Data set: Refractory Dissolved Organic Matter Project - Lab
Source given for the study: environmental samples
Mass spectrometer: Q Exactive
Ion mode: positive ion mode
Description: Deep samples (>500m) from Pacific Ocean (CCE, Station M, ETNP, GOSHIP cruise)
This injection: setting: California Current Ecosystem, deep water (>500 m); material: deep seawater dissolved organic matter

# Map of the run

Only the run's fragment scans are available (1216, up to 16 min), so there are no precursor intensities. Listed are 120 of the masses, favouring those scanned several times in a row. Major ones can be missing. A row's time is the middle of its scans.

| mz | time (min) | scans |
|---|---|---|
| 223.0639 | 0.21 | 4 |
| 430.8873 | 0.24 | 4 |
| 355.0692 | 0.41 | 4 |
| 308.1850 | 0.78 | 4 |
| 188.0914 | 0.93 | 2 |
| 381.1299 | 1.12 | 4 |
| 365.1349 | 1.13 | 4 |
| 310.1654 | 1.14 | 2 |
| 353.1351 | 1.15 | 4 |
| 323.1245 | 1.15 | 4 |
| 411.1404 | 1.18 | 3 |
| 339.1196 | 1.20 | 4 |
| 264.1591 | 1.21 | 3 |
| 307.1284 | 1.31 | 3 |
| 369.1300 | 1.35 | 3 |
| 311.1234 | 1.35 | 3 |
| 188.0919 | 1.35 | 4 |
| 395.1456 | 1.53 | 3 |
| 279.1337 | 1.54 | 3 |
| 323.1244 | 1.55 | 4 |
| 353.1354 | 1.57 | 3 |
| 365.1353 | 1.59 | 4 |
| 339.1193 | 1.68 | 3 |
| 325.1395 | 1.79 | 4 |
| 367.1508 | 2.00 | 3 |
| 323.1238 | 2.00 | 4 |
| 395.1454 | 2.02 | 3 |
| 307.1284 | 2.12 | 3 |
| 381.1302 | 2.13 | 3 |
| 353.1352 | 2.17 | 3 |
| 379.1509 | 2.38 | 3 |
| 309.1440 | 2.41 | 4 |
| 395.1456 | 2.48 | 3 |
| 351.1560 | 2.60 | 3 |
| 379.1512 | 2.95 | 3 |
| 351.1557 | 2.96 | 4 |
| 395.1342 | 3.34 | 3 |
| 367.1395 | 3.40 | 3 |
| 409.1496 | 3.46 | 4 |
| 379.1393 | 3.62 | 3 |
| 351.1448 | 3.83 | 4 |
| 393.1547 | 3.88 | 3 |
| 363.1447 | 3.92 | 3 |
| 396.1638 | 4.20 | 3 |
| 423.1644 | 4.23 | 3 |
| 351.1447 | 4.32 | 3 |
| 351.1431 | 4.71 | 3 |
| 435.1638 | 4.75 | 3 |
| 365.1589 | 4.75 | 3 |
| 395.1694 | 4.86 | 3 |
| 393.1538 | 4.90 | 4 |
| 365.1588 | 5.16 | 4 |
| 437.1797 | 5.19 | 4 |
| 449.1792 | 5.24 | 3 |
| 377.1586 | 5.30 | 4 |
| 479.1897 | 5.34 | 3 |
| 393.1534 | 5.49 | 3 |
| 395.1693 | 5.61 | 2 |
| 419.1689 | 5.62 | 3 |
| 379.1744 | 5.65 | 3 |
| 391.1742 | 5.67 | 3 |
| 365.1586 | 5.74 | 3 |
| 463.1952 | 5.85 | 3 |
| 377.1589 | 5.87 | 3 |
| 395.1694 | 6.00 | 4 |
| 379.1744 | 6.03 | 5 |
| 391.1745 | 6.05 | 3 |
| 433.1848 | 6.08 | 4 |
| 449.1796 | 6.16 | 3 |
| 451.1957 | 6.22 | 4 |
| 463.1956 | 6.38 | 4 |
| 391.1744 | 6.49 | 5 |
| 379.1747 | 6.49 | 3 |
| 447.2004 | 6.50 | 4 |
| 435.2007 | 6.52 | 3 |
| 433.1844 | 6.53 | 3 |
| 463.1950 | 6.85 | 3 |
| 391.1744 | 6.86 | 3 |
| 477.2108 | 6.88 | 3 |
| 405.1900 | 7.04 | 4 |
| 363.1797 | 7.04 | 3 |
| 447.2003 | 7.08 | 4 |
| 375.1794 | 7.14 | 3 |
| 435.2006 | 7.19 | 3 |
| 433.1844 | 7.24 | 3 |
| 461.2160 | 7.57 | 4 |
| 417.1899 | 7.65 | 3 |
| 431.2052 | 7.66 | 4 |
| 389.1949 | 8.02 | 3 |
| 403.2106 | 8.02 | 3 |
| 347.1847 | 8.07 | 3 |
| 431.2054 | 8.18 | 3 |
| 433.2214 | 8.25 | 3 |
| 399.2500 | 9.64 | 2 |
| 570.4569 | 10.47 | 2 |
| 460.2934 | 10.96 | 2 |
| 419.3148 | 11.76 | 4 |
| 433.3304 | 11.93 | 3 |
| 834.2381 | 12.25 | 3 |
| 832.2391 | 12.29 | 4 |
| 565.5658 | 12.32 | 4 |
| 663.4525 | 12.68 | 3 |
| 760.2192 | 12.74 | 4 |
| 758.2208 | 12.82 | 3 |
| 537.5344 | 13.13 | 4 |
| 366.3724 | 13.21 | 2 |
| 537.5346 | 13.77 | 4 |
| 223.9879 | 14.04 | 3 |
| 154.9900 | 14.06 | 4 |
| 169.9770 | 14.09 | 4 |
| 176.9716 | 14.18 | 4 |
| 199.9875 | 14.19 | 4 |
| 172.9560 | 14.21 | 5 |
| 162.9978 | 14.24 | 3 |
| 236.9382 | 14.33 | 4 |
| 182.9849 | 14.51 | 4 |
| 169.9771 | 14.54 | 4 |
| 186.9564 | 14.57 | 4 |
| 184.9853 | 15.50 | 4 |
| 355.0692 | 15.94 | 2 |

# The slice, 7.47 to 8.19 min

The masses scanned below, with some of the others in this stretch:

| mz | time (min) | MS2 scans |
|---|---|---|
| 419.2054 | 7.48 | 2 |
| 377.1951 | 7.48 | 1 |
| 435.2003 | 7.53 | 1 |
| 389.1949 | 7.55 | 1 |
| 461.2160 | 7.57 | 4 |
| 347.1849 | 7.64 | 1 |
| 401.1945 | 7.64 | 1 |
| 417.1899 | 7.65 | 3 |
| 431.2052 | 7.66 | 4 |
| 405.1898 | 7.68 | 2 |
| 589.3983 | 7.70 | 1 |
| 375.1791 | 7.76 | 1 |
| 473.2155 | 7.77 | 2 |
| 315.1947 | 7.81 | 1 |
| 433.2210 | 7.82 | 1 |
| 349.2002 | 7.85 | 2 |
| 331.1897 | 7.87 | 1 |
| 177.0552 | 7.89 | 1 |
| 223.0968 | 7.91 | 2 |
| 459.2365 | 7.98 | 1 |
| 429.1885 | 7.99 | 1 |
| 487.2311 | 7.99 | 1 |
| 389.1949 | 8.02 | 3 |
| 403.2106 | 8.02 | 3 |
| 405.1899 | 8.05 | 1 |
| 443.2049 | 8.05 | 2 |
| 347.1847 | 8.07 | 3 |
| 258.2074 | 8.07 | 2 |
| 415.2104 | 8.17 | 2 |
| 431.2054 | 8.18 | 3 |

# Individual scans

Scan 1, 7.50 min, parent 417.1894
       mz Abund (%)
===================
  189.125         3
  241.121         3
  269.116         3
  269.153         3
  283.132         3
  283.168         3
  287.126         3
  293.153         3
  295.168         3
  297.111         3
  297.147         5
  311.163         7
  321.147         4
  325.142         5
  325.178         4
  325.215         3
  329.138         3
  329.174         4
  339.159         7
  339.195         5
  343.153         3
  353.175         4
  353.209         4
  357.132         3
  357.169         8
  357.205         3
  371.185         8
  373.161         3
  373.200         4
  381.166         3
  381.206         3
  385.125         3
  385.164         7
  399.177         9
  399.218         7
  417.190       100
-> Tentative composition C23H29O7+. This scan alone may not settle the call.
Assigned peaks:
241.121 = C16H17O2+ (loss of C7H12O5)
269.116 = C17H17O3+ (loss of C6H12O4)
269.153 = C18H21O2+ (loss of C5H8O5)
283.132 = C18H19O3+ (loss of C5H10O4)
283.168 = C19H23O2+ (loss of C4H6O5)
287.126 = C17H19O4+ (loss of C6H10O3)
293.153 = C20H21O2+ (loss of C3H8O5)
295.168 = C20H23O2+ (loss of C3H6O5)
297.111 = C18H17O4+ (loss of C5H12O3)
297.147 = C19H21O3+ (loss of C4H8O4)
311.163 = C20H23O3+ (loss of C3H6O4)
321.147 = C21H21O3+
325.142 = C20H21O4+ (loss of C3H8O3)
325.178 = C21H25O3+ (loss of C2H4O4)
329.138 = C19H21O5+ (loss of C4H8O2)
339.159 = C21H23O4+ (loss of C2H6O3)
343.153 = C20H23O5+ (loss of C3H6O2)
357.132 = C20H21O6+ (loss of C3H8O)
373.200 = C22H29O5+ (loss of CO2)
385.164 = C22H25O6+ (loss of CH4O)
417.190 = C23H29O7+ (precursor)

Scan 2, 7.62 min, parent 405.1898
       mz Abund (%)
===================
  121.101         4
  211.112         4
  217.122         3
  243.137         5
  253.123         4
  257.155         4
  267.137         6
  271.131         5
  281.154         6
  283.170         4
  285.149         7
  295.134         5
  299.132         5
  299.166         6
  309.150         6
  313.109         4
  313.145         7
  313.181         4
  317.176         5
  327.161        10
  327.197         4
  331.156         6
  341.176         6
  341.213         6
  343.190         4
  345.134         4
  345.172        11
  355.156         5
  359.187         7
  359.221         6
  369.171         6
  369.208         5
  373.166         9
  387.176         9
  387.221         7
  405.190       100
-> Composition C22H29O7+; not identified further. This scan alone may not settle the call.

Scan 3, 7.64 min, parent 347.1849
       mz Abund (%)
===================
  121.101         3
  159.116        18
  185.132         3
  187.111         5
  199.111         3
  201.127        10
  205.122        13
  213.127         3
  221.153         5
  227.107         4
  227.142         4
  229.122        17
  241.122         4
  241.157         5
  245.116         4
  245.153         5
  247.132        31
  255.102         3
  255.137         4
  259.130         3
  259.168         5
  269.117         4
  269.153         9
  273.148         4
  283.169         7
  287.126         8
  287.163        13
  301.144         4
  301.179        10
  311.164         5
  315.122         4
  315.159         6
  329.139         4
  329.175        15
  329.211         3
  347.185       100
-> Composition C20H27O5+; not identified further.
Assigned peaks:
121.101 = C9H13+
159.116 = C12H15+ (loss of C8H12O5)
185.132 = C14H17+ (loss of C6H10O5)
187.111 = C13H15O+ (loss of C7H12O4)
199.111 = C14H15O+ (loss of C6H12O4)
201.127 = C14H17O+ (loss of C6H10O4)
205.122 = C13H17O2+ (loss of C7H10O3)
213.127 = C15H17O+ (loss of C5H10O4)
221.153 = C14H21O2+ (loss of C6H6O3)
227.107 = C15H15O2+ (loss of C5H12O3)
227.142 = C16H19O+ (loss of C4H8O4)
229.122 = C15H17O2+ (loss of C5H10O3)
241.122 = C16H17O2+ (loss of C4H10O3)
241.157 = C17H21O+ (loss of C3H6O4)
245.116 = C15H17O3+ (loss of C5H10O2)
245.153 = C16H21O2+ (loss of C4H6O3)
247.132 = C15H19O3+ (loss of C5H8O2)
255.137 = C17H19O2+ (loss of C3H8O3)
259.168 = C17H23O2+ (loss of C3H4O3)
269.117 = C17H17O3+
269.153 = C18H21O2+ (loss of C2H6O3)
273.148 = C17H21O3+ (loss of C3H6O2)
287.126 = C17H19O4+ (loss of C3H8O)
287.163 = C18H23O3+ (loss of C2H4O2)
301.179 = C19H25O3+ (loss of CH2O2)
311.164 = C20H23O3+ (loss of 2 H2O)
347.185 = C20H27O5+ (precursor)

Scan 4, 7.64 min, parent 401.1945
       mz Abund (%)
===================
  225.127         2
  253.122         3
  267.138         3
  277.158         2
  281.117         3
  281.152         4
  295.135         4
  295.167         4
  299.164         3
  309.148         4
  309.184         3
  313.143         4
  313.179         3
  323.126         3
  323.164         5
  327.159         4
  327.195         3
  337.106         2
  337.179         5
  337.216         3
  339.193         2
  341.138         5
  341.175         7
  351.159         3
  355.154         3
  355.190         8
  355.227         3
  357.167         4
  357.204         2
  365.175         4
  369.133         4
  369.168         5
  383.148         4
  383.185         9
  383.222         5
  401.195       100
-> Tentative composition C23H29O6+. This ion alone may not settle the call.

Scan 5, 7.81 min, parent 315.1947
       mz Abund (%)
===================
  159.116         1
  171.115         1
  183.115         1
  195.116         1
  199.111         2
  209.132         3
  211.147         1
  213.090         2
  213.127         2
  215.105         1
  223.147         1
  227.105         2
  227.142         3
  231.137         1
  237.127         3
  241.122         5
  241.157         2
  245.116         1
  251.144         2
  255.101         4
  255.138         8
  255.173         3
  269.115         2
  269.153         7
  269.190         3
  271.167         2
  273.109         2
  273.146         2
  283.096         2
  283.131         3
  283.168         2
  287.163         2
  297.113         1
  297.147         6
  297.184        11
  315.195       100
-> Composition C20H27O3+; not identified further.
Assigned peaks:
159.116 = C12H15+ (loss of C8H12O3)
171.115 = C13H15+ (loss of C7H12O3)
183.115 = C14H15+ (loss of C6H12O3)
195.116 = C15H15+ (loss of C5H12O3)
199.111 = C14H15O+ (loss of C6H12O2)
209.132 = C16H17+ (loss of C4H10O3)
211.147 = C16H19+ (loss of C4H8O3)
213.090 = C14H13O2+ (loss of C6H14O)
213.127 = C15H17O+ (loss of C5H10O2)
215.105 = C14H15O2+ (loss of C6H12O)
223.147 = C17H19+ (loss of C3H8O3)
227.105 = C15H15O2+ (loss of C5H12O)
227.142 = C16H19O+ (loss of C4H8O2)
231.137 = C15H19O2+ (loss of C5H8O)
237.127 = C17H17O+
241.122 = C16H17O2+ (loss of C4H10O)
245.116 = C15H17O3+ (loss of C5H10)
255.173 = C18H23O+ (loss of C2H4O2)
269.153 = C18H21O2+ (loss of C2H6O)
283.168 = C19H23O2+ (loss of CH4O)
287.163 = C18H23O3+ (loss of C2H4)
297.184 = C20H25O2+ (loss of H2O)
315.195 = C20H27O3+ (precursor)

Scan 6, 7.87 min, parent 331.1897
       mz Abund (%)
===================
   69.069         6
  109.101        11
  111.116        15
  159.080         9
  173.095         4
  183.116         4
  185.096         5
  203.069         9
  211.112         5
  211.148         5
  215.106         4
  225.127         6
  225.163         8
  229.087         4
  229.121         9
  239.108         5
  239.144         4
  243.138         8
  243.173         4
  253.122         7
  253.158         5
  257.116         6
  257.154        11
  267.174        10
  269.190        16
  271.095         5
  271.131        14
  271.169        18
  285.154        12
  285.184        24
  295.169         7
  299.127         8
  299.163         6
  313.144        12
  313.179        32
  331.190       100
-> Composition C20H27O4+; not identified further.
Assigned peaks:
69.069 = C5H9+
109.101 = C8H13+
111.116 = C8H15+
159.080 = C11H11O+ (loss of C9H16O3)
173.095 = C12H13O+ (loss of C8H14O3)
183.116 = C14H15+ (loss of C6H12O4)
185.096 = C13H13O+ (loss of C7H14O3)
203.069 = C12H11O3+ (loss of C8H16O)
211.112 = C15H15O+ (loss of C5H12O3)
211.148 = C16H19+ (loss of C4H8O4)
215.106 = C14H15O2+ (loss of C6H12O2)
225.127 = C16H17O+ (loss of C4H10O3)
225.163 = C17H21+ (loss of C3H6O4)
229.121 = C15H17O2+ (loss of C5H10O2)
243.138 = C16H19O2+ (loss of C4H8O2)
243.173 = C17H23O+ (loss of C3H4O3)
253.122 = C17H17O2+
253.158 = C18H21O+ (loss of C2H6O3)
257.116 = C16H17O3+ (loss of C4H10O)
267.174 = C19H23O+ (loss of CH2O2 + H2O)
269.190 = C19H25O+ (loss of CH2O3)
271.131 = C17H19O3+ (loss of C3H8O)
271.169 = C18H23O2+ (loss of C2H4O2)
285.184 = C19H25O2+ (loss of CH2O2)
295.169 = C20H23O2+ (loss of 2 H2O)
299.163 = C19H23O3+ (loss of CH4O)
313.179 = C20H25O3+ (loss of H2O)
331.190 = C20H27O4+ (precursor)

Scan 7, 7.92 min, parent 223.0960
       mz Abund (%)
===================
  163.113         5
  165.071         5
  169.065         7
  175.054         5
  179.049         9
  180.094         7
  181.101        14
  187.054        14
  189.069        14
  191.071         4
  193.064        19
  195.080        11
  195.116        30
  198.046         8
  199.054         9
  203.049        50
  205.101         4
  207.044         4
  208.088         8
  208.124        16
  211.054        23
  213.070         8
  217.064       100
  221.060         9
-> Composition C12H15O4+; not identified further. This scan alone may not settle the call.

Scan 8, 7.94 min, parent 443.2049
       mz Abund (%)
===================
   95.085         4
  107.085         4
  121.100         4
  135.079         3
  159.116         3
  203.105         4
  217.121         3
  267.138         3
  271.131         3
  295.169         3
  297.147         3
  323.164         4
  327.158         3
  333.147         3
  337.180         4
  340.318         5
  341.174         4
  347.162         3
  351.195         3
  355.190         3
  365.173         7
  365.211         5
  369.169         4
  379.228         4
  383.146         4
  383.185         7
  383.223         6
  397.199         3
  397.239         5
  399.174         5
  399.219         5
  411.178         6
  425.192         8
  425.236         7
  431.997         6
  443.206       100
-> Tentative composition C25H31O7+. This ion alone may not settle the call.

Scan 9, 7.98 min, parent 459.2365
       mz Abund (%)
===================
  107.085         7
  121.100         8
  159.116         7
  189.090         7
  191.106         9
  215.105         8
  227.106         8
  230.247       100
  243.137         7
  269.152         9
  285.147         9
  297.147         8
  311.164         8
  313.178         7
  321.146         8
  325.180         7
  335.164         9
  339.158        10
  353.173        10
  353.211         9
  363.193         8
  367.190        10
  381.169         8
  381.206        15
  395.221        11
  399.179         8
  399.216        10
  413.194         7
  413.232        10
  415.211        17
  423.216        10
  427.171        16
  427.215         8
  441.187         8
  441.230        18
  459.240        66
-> Composition C26H35O7+; not identified further.

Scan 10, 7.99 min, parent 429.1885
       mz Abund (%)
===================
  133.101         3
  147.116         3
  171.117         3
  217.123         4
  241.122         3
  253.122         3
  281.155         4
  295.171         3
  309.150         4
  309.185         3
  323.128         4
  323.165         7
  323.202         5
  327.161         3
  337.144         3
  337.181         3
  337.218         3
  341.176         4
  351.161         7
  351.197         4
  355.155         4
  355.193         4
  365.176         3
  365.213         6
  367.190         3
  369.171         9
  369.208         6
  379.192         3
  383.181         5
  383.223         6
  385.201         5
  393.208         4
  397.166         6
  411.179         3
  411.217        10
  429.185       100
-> Small ions: 147.116 C11H15+, 133.101 C10H13+. No confident formula. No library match.

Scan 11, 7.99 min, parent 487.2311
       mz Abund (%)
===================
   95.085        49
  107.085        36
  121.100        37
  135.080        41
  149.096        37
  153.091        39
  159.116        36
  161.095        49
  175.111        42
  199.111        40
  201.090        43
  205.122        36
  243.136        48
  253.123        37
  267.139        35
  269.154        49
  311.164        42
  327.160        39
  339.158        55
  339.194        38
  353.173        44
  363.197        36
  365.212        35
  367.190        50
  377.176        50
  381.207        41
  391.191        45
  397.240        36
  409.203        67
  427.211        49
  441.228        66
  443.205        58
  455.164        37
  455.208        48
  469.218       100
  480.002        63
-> Tentative composition C27H35O8+.

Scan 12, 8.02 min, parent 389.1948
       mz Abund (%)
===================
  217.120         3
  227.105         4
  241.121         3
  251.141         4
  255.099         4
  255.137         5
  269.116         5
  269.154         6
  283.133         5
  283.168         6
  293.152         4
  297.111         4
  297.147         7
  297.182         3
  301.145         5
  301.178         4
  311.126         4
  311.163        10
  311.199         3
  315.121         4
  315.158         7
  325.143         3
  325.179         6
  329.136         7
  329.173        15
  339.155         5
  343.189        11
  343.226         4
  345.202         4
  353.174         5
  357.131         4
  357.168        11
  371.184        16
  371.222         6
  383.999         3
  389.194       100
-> Composition C22H29O6+; not identified further.
Assigned peaks:
227.105 = C15H15O2+ (loss of C7H14O4)
241.121 = C16H17O2+ (loss of C6H12O4)
251.141 = C18H19O+ (loss of C4H10O5)
255.137 = C17H19O2+ (loss of C5H10O4)
269.116 = C17H17O3+ (loss of C5H12O3)
283.168 = C19H23O2+ (loss of C3H6O4)
293.152 = C20H21O2+
297.147 = C19H21O3+ (loss of C3H8O3)
301.178 = C19H25O3+ (loss of C3H4O3)
311.126 = C19H19O4+
311.163 = C20H23O3+ (loss of C2H6O3)
311.199 = C21H27O2+ (loss of CH2O4)
315.121 = C18H19O5+ (loss of C4H10O)
315.158 = C19H23O4+ (loss of C3H6O2)
325.143 = C20H21O4+
325.179 = C21H25O3+ (loss of CH2O2 + H2O)
329.136 = C19H21O5+ (loss of C3H8O)
329.173 = C20H25O4+ (loss of C2H4O2)
343.189 = C21H27O4+ (loss of CH2O2)
353.174 = C22H25O4+ (loss of 2 H2O)
357.168 = C21H25O5+ (loss of CH4O)
371.184 = C22H27O5+ (loss of H2O)
389.194 = C22H29O6+ (precursor)

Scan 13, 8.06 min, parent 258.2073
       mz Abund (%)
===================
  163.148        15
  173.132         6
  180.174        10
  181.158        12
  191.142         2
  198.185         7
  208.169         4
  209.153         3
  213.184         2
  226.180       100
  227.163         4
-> Precursor loses CH4O to 226.180. No confident formula. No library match.

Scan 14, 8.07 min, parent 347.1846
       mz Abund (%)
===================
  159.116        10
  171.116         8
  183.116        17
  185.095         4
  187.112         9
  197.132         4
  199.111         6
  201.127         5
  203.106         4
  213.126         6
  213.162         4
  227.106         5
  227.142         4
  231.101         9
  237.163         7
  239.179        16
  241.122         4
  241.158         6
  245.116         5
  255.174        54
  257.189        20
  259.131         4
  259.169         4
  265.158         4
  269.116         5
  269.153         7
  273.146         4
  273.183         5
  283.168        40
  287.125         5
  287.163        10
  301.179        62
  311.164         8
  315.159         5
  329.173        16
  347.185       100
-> Likely formula C20H26O5 ([M+H]+, ion C20H27O5+).
Assigned peaks:
159.116 = C12H15+ (loss of C8H12O5)
171.116 = C13H15+ (loss of C7H12O5)
183.116 = C14H15+ (loss of C6H12O5)
185.095 = C13H13O+ (loss of C7H14O4)
187.112 = C13H15O+ (loss of C7H12O4)
197.132 = C15H17+ (loss of C5H10O5)
199.111 = C14H15O+ (loss of C6H12O4)
201.127 = C14H17O+ (loss of C6H10O4)
203.106 = C13H15O2+ (loss of C7H12O3)
213.126 = C15H17O+ (loss of C5H10O4)
213.162 = C16H21+ (loss of C4H6O5)
227.106 = C15H15O2+ (loss of C5H12O3)
227.142 = C16H19O+ (loss of C4H8O4)
231.101 = C14H15O3+ (loss of C6H12O2)
237.163 = C18H21+ (loss of C2H6O5)
239.179 = C18H23+ (loss of C2H4O5)
241.122 = C16H17O2+ (loss of C4H10O3)
241.158 = C17H21O+ (loss of C3H6O4)
245.116 = C15H17O3+ (loss of C5H10O2)
255.174 = C18H23O+ (loss of C2H4O4)
257.189 = C18H25O+ (loss of C2H2O4)
259.131 = C16H19O3+ (loss of C4H8O2)
265.158 = C19H21O+
269.116 = C17H17O3+
269.153 = C18H21O2+ (loss of C2H6O3)
273.183 = C18H25O2+ (loss of C2H2O3)
283.168 = C19H23O2+ (loss of CH2O2 + H2O)
287.163 = C18H23O3+ (loss of C2H4O2)
301.179 = C19H25O3+ (loss of CH2O2)
311.164 = C20H23O3+ (loss of 2 H2O)
329.173 = C20H25O4+ (loss of H2O)
347.185 = C20H27O5+ (precursor)

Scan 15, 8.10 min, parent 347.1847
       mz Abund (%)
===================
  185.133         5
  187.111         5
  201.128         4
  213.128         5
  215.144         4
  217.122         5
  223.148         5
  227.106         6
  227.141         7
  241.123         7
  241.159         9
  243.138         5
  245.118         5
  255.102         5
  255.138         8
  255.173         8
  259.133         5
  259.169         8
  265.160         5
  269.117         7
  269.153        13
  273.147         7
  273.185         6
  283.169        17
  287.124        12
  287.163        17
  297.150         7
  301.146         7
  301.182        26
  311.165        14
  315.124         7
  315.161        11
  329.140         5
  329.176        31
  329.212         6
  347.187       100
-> Precursor loses C2H4O2 to 287.163, CH2O2 + H2O to 283.169, C6H10O5 to 185.133. No confident formula. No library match.

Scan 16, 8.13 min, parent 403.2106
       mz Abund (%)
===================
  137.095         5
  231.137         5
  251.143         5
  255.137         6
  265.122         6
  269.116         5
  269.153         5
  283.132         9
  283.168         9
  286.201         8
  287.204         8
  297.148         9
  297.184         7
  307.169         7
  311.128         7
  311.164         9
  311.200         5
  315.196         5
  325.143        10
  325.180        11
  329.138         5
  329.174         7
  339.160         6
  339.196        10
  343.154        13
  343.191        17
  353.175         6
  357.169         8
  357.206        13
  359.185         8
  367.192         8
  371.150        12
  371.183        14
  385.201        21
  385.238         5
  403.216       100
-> Precursor loses CH4O to 371.183, C2H6O to 357.169. Small ions: 137.095 C9H13O+. No confident formula. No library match.

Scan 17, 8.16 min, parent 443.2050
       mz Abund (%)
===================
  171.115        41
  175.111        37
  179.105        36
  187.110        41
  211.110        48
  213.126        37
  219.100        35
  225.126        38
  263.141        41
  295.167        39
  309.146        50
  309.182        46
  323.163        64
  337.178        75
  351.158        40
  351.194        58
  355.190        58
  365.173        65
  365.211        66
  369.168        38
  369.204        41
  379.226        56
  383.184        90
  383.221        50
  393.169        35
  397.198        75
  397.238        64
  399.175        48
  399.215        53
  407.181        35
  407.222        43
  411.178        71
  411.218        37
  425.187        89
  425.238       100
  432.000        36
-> Tentative composition C25H31O7+. This ion alone may not settle the call.
Assigned peaks:
171.115 = C13H15+
175.111 = C12H15O+
179.105 = C11H15O2+
187.110 = C13H15O+
213.126 = C15H17O+
219.100 = C13H15O3+
225.126 = C16H17O+
295.167 = C20H23O2+ (loss of C5H8O5)
323.163 = C21H23O3+ (loss of C4H8O4)
337.178 = C22H25O3+ (loss of C3H6O4)
351.158 = C22H23O4+ (loss of C3H8O3)
351.194 = C23H27O3+ (loss of C2H4O4)
355.190 = C22H27O4+ (loss of C3H4O3)
365.173 = C23H25O4+ (loss of C2H6O3)
365.211 = C24H29O3+ (loss of CH2O4)
369.168 = C22H25O5+ (loss of C3H6O2)
369.204 = C23H29O4+ (loss of C2H2O3)
383.184 = C23H27O5+ (loss of C2H4O2)
393.169 = C24H25O5+
397.198 = C24H29O5+ (loss of CH2O2)
399.215 = C24H31O5+ (loss of CO2)
411.178 = C24H27O6+ (loss of CH4O)

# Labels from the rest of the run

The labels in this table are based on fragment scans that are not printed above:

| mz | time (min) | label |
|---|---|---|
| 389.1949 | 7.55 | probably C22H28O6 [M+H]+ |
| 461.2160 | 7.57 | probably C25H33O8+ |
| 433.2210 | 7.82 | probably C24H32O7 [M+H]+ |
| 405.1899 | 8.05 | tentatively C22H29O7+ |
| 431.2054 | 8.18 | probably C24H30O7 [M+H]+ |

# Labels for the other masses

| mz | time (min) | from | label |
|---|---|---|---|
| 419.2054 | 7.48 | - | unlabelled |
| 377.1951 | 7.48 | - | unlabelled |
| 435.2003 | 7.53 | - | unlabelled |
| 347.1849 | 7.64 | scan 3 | C20H27O5+ |
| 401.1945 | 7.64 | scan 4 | tentatively C23H29O6+ |
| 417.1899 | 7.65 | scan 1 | tentatively C23H29O7+ |
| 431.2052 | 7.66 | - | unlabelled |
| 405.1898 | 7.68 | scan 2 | probably C22H29O7+ |
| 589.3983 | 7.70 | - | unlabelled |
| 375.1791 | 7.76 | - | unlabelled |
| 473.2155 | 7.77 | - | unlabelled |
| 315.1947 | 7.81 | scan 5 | C20H27O3+ |
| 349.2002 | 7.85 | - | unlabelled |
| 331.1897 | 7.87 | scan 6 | C20H27O4+ |
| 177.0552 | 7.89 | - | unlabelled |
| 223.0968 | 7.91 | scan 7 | probably C12H15O4+ |
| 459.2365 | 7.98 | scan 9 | probably C26H35O7+ |
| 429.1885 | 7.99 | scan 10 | unlabelled |
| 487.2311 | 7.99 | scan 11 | tentatively C27H35O8+ |
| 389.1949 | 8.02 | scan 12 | C22H29O6+ |
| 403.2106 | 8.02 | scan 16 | unlabelled |
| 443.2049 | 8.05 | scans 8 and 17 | tentatively C25H31O7+ |
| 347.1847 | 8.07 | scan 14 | probably C20H26O5 [M+H]+ |
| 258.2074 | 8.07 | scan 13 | unlabelled |
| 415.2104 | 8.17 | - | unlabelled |